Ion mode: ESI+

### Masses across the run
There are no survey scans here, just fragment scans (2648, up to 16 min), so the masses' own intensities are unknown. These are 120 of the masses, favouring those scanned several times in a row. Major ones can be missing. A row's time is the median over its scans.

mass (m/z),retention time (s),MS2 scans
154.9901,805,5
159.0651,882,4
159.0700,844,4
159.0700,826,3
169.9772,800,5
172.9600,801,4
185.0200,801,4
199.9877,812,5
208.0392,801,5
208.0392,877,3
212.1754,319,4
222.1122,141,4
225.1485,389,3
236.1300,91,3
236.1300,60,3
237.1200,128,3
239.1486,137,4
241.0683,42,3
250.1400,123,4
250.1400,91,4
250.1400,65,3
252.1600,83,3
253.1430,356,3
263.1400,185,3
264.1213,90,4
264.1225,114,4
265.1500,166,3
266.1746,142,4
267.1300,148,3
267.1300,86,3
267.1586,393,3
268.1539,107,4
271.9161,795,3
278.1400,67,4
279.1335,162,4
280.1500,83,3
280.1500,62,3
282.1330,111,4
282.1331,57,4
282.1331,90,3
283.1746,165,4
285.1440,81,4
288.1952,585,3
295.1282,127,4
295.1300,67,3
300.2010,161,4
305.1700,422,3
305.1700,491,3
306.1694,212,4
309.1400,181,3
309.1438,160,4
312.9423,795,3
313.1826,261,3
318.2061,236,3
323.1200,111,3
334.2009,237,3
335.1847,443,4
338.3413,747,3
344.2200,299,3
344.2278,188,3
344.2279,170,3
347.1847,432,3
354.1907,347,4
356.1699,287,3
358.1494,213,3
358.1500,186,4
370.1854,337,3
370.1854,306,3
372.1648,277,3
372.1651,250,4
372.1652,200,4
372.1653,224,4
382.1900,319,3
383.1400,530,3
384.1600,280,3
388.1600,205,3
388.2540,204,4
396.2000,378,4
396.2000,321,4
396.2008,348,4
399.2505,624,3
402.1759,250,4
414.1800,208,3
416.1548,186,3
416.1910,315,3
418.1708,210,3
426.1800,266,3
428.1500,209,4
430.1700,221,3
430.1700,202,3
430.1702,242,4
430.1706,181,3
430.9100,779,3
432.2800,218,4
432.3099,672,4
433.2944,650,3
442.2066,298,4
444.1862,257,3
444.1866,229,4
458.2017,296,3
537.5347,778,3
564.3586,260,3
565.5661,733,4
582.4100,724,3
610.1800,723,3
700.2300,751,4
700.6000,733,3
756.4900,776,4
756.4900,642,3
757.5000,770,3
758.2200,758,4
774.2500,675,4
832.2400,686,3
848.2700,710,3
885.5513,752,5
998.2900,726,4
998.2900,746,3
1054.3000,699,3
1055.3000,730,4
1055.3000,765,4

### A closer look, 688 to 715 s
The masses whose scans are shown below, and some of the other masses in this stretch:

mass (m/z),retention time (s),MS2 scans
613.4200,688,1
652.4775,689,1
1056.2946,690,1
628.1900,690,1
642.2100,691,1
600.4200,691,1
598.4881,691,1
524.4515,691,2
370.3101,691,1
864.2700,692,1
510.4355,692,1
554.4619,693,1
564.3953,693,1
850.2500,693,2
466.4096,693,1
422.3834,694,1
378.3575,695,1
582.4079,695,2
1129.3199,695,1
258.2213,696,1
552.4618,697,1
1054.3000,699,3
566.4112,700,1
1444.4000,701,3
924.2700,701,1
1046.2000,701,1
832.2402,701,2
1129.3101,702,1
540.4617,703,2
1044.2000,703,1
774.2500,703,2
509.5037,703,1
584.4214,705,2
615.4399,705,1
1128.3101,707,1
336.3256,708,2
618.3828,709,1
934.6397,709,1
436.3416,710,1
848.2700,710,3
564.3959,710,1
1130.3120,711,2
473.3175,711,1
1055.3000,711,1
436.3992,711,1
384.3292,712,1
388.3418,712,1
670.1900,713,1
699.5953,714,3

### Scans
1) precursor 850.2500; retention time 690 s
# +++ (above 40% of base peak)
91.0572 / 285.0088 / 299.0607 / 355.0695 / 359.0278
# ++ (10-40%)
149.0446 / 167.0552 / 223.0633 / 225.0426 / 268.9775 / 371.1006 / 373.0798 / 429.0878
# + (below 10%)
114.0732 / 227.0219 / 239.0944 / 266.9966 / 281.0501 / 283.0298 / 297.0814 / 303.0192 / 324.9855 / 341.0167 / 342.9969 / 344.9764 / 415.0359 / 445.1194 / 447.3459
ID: Reads as siloxane background ion.

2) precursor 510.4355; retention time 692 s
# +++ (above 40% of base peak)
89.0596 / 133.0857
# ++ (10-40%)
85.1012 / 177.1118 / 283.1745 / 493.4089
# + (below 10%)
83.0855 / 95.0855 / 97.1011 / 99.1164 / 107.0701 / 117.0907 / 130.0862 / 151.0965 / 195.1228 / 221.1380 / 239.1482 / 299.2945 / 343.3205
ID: Tentatively CCCCCCCCCCCCCCCOCCOCCOCCOCCOCCOCCO or a related isomer (C27H56O7, [M+NH4]+). Likely class: Organooxygen compounds.
Assigned peaks: 83.0855 C6H11+ | 85.1012 C6H13+ | 97.1011 C7H13+ | 283.1745 C12H27O7+ | 493.4089 C27H57O7+

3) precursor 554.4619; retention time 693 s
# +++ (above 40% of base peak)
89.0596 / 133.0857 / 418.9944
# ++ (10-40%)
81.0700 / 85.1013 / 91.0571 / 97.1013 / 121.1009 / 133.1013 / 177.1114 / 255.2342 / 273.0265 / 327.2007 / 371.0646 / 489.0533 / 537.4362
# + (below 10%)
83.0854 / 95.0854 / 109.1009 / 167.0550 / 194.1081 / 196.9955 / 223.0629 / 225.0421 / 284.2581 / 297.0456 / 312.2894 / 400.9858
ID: Tentatively CCCCCCCCCCCCCCCOCCOCCOCCOCCOCCOCCOCCO or a related isomer (C29H60O8, [M+NH4]+). Likely class: Organooxygen compounds.
Chance of each structure for C29H60O8 [M+NH4]+: 0.42 CCCCCCCCCCCCCCCOCCOCCOCCOCCOCCOCCOCCO | 0.58 something else
Assigned peaks: 81.0700 C6H9+ | 83.0854 C6H11+ | 85.1013 C6H13+ | 95.0854 C7H11+ | 97.1013 C7H13+ | 109.1009 C8H13+ | 167.0550 C5H11O6+ | 284.2581 C17H34NO2+ | 327.2007 C14H31O8+ | 537.4362 C29H61O8+

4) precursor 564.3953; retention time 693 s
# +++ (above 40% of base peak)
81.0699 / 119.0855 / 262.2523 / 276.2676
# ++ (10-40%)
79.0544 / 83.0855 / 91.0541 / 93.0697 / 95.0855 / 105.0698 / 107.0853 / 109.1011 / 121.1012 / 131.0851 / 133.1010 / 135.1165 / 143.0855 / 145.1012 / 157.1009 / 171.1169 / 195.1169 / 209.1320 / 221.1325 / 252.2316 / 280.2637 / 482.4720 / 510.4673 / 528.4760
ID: By mass alone: 171.1169 C13H15+, 157.1009 C12H13+, 143.0855 C11H11+, 135.1165 C10H15+, 131.0851 C10H11+, 119.0855 C9H11+, 109.1011 C8H13+, 107.0853 C8H11+, 105.0698 C8H9+, 95.0855 C7H11+, 93.0697 C7H9+, 91.0541 C7H7+, 83.0855 C6H11+, 81.0699 C6H9+, 79.0544 C6H7+. Possible markers: 91.0541 (benzyl or tropylium).

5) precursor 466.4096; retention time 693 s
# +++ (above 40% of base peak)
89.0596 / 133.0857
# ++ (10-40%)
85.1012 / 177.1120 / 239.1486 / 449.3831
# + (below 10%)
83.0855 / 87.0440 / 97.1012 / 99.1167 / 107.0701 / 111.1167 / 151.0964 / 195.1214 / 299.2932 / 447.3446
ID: Tentatively CCCCCCCCCCCCCCCOCCOCCOCCOCCOCCO or a related isomer (C25H52O6, [M+NH4]+). Likely class: Organooxygen compounds.
Assigned peaks: 85.1012 C6H13+ | 97.1012 C7H13+ | 151.0964 C6H15O4+ | 195.1214 C8H19O5+ | 239.1486 C10H23O6+ | 449.3831 C25H53O6+

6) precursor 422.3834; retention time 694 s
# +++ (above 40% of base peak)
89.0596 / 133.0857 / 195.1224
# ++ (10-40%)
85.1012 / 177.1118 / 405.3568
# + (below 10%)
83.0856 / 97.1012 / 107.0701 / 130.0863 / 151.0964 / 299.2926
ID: Tentatively 2-[2-[2-(2-pentadecoxyethoxy)ethoxy]ethoxy]ethanol, CCCCCCCCCCCCCCCOCCOCCOCCOCCO or a related isomer (C23H48O5, [M+NH4]+). Likely class: Organooxygen compounds.
Assigned peaks: 85.1012 C6H13+ | 97.1012 C7H13+ | 107.0701 C4H11O3+ | 151.0964 C6H15O4+ | 195.1224 C8H19O5+ | 405.3568 C23H49O5+

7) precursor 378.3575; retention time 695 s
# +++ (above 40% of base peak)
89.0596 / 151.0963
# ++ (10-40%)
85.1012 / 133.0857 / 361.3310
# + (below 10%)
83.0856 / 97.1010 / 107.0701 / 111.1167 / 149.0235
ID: Tentatively 2-[2-(2-pentadecoxyethoxy)ethoxy]ethanol, CCCCCCCCCCCCCCCOCCOCCOCCO or a related isomer (C21H44O4, [M+NH4]+). Likely class: Organooxygen compounds.
Assigned peaks: 85.1012 C6H13+ | 107.0701 C4H11O3+ | 151.0963 C6H15O4+ | 361.3310 C21H45O4+

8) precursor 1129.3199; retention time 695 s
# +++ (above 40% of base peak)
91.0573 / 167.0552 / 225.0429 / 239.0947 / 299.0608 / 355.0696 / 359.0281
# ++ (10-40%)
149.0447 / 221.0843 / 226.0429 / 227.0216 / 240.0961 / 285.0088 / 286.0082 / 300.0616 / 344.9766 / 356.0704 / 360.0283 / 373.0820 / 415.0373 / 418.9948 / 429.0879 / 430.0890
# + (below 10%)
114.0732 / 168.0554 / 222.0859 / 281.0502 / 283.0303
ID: Reads as siloxane background ion.

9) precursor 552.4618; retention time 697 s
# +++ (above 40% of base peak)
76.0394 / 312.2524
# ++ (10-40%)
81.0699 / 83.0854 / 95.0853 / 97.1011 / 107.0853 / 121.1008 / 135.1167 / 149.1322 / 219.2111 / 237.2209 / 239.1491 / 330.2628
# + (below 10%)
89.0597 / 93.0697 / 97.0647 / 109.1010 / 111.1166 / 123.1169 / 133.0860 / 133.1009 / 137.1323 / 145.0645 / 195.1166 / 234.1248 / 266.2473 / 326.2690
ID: Tentatively CC(C)CCCCCCCC=CCCC(=O)OC(CCCCCCCCCCC(C)C)CC(=O)NCC(=O)O or a related isomer (C33H61NO5, [M+H]+). Likely class: Carboxylic acids and derivatives.
Chance of each structure for C33H61NO5 [M+H]+: 0.18 CC(C)CCCCCCCC=CCCC(=O)OC(CCCCCCCCCCC(C)C)CC(=O)NCC(=O)O | 0.09 2-[8-[(Z)-pentadec-9-enoyl]oxyhexadecanoylamino]acetic acid, CCCCCC=CCCCCCCCC(=O)OC(CCCCCCCC)CCCCCCC(=O)NCC(=O)O | 0.73 something else
Assigned peaks: 76.0394 C2H6NO2+ | 81.0699 C6H9+ | 83.0854 C6H11+ | 93.0697 C7H9+ | 95.0853 C7H11+ | 97.0647 C6H9O+ | 97.1011 C7H13+ | 107.0853 C8H11+ | 109.1010 C8H13+ | 111.1166 C8H15+ | 123.1169 C9H15+ | 135.1167 C10H15+ | 137.1323 C10H17+ | 145.0645 C10H9O+ | 149.1322 C11H17+ | 195.1166 C15H15+ | 219.2111 C16H27+ | 237.2209 C16H29O+ | 266.2473 C17H32NO+ | 312.2524 C18H34NO3+ | 326.2690 C19H36NO3+ | 330.2628 C18H36NO4+

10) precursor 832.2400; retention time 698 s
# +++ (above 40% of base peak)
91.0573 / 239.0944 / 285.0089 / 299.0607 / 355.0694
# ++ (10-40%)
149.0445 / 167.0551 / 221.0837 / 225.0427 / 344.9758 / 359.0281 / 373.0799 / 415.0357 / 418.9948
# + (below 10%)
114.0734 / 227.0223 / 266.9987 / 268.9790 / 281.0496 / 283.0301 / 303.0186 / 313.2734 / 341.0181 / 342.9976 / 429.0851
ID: Reads as siloxane background ion.

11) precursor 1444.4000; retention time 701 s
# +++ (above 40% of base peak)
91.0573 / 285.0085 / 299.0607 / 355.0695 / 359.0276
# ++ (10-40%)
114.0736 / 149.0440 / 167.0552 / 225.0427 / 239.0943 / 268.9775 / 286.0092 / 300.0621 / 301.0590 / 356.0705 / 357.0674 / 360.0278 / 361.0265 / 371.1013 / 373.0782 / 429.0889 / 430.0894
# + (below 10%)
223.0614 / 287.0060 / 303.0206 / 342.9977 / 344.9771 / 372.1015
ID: Reads as siloxane background ion.

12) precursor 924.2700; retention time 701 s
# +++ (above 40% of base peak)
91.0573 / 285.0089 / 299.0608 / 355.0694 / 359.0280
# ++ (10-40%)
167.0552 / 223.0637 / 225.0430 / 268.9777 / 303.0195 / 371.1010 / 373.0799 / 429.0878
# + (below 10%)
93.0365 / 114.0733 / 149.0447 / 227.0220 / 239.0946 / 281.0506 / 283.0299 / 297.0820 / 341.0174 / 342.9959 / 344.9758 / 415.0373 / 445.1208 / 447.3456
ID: Reads as siloxane background ion.

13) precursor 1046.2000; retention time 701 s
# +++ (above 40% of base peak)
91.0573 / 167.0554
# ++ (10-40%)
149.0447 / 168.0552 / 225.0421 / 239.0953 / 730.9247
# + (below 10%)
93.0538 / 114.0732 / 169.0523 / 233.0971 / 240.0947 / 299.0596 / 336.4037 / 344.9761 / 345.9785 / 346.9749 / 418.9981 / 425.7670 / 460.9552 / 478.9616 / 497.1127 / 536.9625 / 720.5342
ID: Reads as siloxane background ion.

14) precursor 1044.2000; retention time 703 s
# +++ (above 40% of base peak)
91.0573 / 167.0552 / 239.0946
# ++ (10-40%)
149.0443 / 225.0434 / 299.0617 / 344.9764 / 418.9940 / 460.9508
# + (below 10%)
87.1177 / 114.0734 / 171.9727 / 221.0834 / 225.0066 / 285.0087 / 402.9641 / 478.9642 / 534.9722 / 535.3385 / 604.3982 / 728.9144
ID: Reads as siloxane background ion.

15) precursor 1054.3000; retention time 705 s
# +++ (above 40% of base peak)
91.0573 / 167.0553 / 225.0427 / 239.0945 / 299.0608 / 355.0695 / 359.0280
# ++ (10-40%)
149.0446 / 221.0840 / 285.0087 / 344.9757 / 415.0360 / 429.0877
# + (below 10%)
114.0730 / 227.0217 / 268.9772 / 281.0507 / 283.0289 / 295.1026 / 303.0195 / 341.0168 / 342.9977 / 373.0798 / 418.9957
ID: Reads as siloxane background ion.

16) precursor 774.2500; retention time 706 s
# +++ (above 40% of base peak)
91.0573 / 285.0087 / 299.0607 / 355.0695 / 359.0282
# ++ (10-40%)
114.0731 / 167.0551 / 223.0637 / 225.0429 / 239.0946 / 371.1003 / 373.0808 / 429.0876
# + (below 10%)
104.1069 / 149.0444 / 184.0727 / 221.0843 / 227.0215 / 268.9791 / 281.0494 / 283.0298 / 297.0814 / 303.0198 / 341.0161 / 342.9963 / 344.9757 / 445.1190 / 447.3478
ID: Reads as siloxane background ion.

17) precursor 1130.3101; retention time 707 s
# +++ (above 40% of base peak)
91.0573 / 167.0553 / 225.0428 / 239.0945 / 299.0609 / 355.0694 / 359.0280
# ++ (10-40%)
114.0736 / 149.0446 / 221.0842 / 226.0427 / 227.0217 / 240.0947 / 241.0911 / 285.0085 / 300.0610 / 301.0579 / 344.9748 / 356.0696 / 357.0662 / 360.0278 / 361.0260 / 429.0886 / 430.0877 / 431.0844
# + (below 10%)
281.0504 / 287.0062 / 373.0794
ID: Reads as siloxane background ion.

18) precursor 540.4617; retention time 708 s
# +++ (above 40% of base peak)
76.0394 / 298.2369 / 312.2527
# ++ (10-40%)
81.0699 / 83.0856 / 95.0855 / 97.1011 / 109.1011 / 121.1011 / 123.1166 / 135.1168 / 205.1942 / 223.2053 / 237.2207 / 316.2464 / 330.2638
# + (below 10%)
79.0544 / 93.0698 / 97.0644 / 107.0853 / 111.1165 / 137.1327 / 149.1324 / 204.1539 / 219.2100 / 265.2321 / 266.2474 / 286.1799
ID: Ion formula C32H62NO5+; adduct and structure open. Likely class: Carboxylic acids and derivatives.
Assigned peaks: 76.0394 C2H6NO2+ | 81.0699 C6H9+ | 83.0856 C6H11+ | 95.0855 C7H11+ | 97.1011 C7H13+ | 107.0853 C8H11+ | 109.1011 C8H13+ | 123.1166 C9H15+ | 135.1168 C10H15+ | 149.1324 C11H17+ | 205.1942 C15H25+ | 219.2100 C16H27+ | 223.2053 C15H27O+ | 237.2207 C16H29O+ | 298.2369 C17H32NO3+ | 312.2527 C18H34NO3+ | 330.2638 C18H36NO4+

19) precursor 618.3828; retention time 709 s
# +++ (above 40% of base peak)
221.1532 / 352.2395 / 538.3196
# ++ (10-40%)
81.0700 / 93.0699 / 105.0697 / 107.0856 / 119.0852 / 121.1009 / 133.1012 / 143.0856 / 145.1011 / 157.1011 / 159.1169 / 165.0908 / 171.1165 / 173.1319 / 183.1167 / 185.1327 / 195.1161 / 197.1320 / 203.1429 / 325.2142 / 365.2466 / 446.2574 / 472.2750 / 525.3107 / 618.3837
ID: By mass alone: 173.1319 C13H17+, 171.1165 C13H15+, 165.0908 C10H13O2+, 159.1169 C12H15+, 157.1011 C12H13+, 143.0856 C11H11+, 119.0852 C9H11+, 107.0856 C8H11+, 105.0697 C8H9+, 93.0699 C7H9+, 81.0700 C6H9+.

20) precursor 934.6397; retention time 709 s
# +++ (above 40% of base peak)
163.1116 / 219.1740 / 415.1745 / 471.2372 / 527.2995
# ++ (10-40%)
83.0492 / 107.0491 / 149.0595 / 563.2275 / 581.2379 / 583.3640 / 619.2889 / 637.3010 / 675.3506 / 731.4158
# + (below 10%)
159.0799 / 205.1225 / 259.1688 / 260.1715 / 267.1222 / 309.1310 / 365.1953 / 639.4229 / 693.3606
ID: Likely CC(C)(C)c1cc(CCC(=O)OCC(CO)(COC(=O)CCc2cc(C(C)(C)C)c(O)c(C(C)(C)C)c2)COC(=O)CCc2cc(C(C)(C)C)c(O)c(C(C)(C)C)c2)cc(C(C)(C)C)c1O (C56H84O10, [M+NH4]+).
Chance of each structure for C56H84O10 [M+NH4]+: 0.75 CC(C)(C)c1cc(CCC(=O)OCC(CO)(COC(=O)CCc2cc(C(C)(C)C)c(O)c(C(C)(C)C)c2)COC(=O)CCc2cc(C(C)(C)C)c(O)c(C(C)(C)C)c2)cc(C(C)(C)C)c1O | 0.25 something else
Assigned peaks: 83.0492 C5H7O+ | 107.0491 C7H7O+ hydroxybenzyl | 149.0595 C9H9O2+ | 163.1116 C11H15O+ | 205.1225 C13H17O2+ | 219.1740 C15H23O+ (piece *Cc1cc(C(C)(C)C)c(O)c(C(C)(C)C)c1) | 259.1688 C17H23O2+ | 267.1222 C14H19O5+ | 415.1745 C23H27O7+ | 471.2372 C27H35O7+ | 527.2995 C31H43O7+ | 581.2379 C32H37O10+ | 583.3640 C38H49NO4+• | 637.3010 C36H45O10+ | 639.4229 C39H59O7+ | 693.3606 C40H53O10+

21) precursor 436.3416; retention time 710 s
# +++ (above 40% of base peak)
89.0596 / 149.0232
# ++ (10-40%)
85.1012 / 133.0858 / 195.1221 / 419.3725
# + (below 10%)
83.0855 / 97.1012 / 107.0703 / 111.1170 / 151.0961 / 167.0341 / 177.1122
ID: Ion C26H46NO4+, likely [M+NH4]+ of C26H42O4; structure open. A better scan would help confirm this.
Chance of each structure for C26H42O4 [M+NH4]+: 0.07 Dinonyl phthalate, CCCCCCCCCOC(=O)c1ccccc1C(=O)OCCCCCCCCC | 0.03 dinonan-2-yl benzene-1,3-dicarboxylate, CCCCCCCC(C)OC(=O)c1cccc(C(=O)OC(C)CCCCCCC)c1 | 0.90 something else
Assigned peaks: 83.0855 C6H11+ | 85.1012 C6H13+ | 97.1012 C7H13+ | 107.0703 C4H11O3+ | 149.0232 C8H5O3+ | 151.0961 C6H15O4+ | 167.0341 C8H7O4+

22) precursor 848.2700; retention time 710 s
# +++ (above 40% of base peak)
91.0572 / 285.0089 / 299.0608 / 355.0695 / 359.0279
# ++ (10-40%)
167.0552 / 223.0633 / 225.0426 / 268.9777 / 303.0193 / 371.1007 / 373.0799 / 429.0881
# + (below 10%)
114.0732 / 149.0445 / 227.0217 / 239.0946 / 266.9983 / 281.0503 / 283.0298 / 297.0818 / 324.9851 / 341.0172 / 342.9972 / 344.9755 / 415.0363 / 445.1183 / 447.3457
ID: Reads as siloxane background ion.

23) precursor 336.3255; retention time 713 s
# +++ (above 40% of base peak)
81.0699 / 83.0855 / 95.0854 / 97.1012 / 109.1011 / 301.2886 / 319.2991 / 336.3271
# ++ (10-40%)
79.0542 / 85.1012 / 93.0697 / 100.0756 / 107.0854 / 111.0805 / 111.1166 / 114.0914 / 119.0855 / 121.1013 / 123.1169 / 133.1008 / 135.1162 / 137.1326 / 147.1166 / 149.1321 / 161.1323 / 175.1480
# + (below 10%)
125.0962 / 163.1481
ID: Ion formula C22H42NO+; adduct and structure open.
Assigned peaks: 79.0542 C6H7+ | 81.0699 C6H9+ | 83.0855 C6H11+ | 85.1012 C6H13+ | 93.0697 C7H9+ | 95.0854 C7H11+ | 97.1012 C7H13+ | 100.0756 C5H10NO+ | 107.0854 C8H11+ | 109.1011 C8H13+ | 111.0805 C7H11O+ | 111.1166 C8H15+ | 114.0914 C6H12NO+ | 119.0855 C9H11+ | 123.1169 C9H15+ | 125.0962 C8H13O+ | 135.1162 C10H15+ | 137.1326 C10H17+ | 147.1166 C11H15+ | 149.1321 C11H17+ | 161.1323 C12H17+ | 163.1481 C12H19+ | 175.1480 C13H19+ | 301.2886 C22H37+ | 319.2991 C22H39O+ | 336.3271 precursor

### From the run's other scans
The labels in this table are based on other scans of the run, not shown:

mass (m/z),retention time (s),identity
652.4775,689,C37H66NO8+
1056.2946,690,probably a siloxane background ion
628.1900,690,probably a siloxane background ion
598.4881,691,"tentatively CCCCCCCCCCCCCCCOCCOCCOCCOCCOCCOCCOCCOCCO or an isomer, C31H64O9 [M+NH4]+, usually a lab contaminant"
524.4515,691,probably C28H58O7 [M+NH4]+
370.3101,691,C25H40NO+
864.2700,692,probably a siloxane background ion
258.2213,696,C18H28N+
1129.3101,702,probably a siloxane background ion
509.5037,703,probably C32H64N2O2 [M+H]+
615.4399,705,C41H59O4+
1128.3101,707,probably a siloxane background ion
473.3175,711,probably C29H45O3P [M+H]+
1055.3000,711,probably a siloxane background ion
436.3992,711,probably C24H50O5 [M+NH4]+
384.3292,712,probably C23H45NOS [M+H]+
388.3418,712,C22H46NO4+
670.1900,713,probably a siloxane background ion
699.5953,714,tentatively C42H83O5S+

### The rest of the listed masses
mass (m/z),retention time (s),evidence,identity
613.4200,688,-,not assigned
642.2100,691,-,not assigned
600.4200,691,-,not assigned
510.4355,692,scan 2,"tentatively CCCCCCCCCCCCCCCOCCOCCOCCOCCOCCOCCO or an isomer, C27H56O7 [M+NH4]+, usually a lab contaminant"
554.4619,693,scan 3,"tentatively CCCCCCCCCCCCCCCOCCOCCOCCOCCOCCOCCOCCO or an isomer, C29H60O8 [M+NH4]+, usually a lab contaminant"
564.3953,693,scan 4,not assigned
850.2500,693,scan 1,probably a siloxane background ion
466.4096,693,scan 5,"tentatively CCCCCCCCCCCCCCCOCCOCCOCCOCCOCCO or an isomer, C25H52O6 [M+NH4]+, usually a lab contaminant"
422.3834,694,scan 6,"tentatively 2-[2-[2-(2-pentadecoxyethoxy)ethoxy]ethoxy]ethanol or an isomer, C23H48O5 [M+NH4]+, usually a lab contaminant"
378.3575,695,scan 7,"tentatively 2-[2-(2-pentadecoxyethoxy)ethoxy]ethanol or an isomer, C21H44O4 [M+NH4]+, usually a lab contaminant"
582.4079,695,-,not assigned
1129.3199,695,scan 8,probably a siloxane background ion
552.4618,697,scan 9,"tentatively CC(C)CCCCCCCC=CCCC(=O)OC(CCCCCCCCCCC(C)C)CC(=O)NCC(=O)O or an isomer, C33H61NO5 [M+H]+"
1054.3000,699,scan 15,probably a siloxane background ion
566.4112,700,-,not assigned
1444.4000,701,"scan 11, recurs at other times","probably a siloxane background ion (perhaps background, or a peak's tail)"
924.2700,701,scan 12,probably a siloxane background ion
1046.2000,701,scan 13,probably a siloxane background ion
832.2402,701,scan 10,probably a siloxane background ion
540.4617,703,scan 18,C32H62NO5+
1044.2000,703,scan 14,probably a siloxane background ion
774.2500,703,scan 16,probably a siloxane background ion
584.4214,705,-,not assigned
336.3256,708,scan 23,C22H42NO+
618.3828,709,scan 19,not assigned
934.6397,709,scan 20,"likely CC(C)(C)c1cc(CCC(=O)OCC(CO)(COC(=O)CCc2cc(C(C)(C)C)c(O)c(C(C)(C)C)c2)COC(=O)CCc2cc(C(C)(C)C)c(O)c(C(C)(C)C)c2)cc(C(C)(C)C)c1O, C56H84O10 [M+NH4]+, usually a lab contaminant"
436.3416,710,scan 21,probably C26H42O4 [M+NH4]+
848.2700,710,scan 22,probably a siloxane background ion
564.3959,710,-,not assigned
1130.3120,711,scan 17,probably a siloxane background ion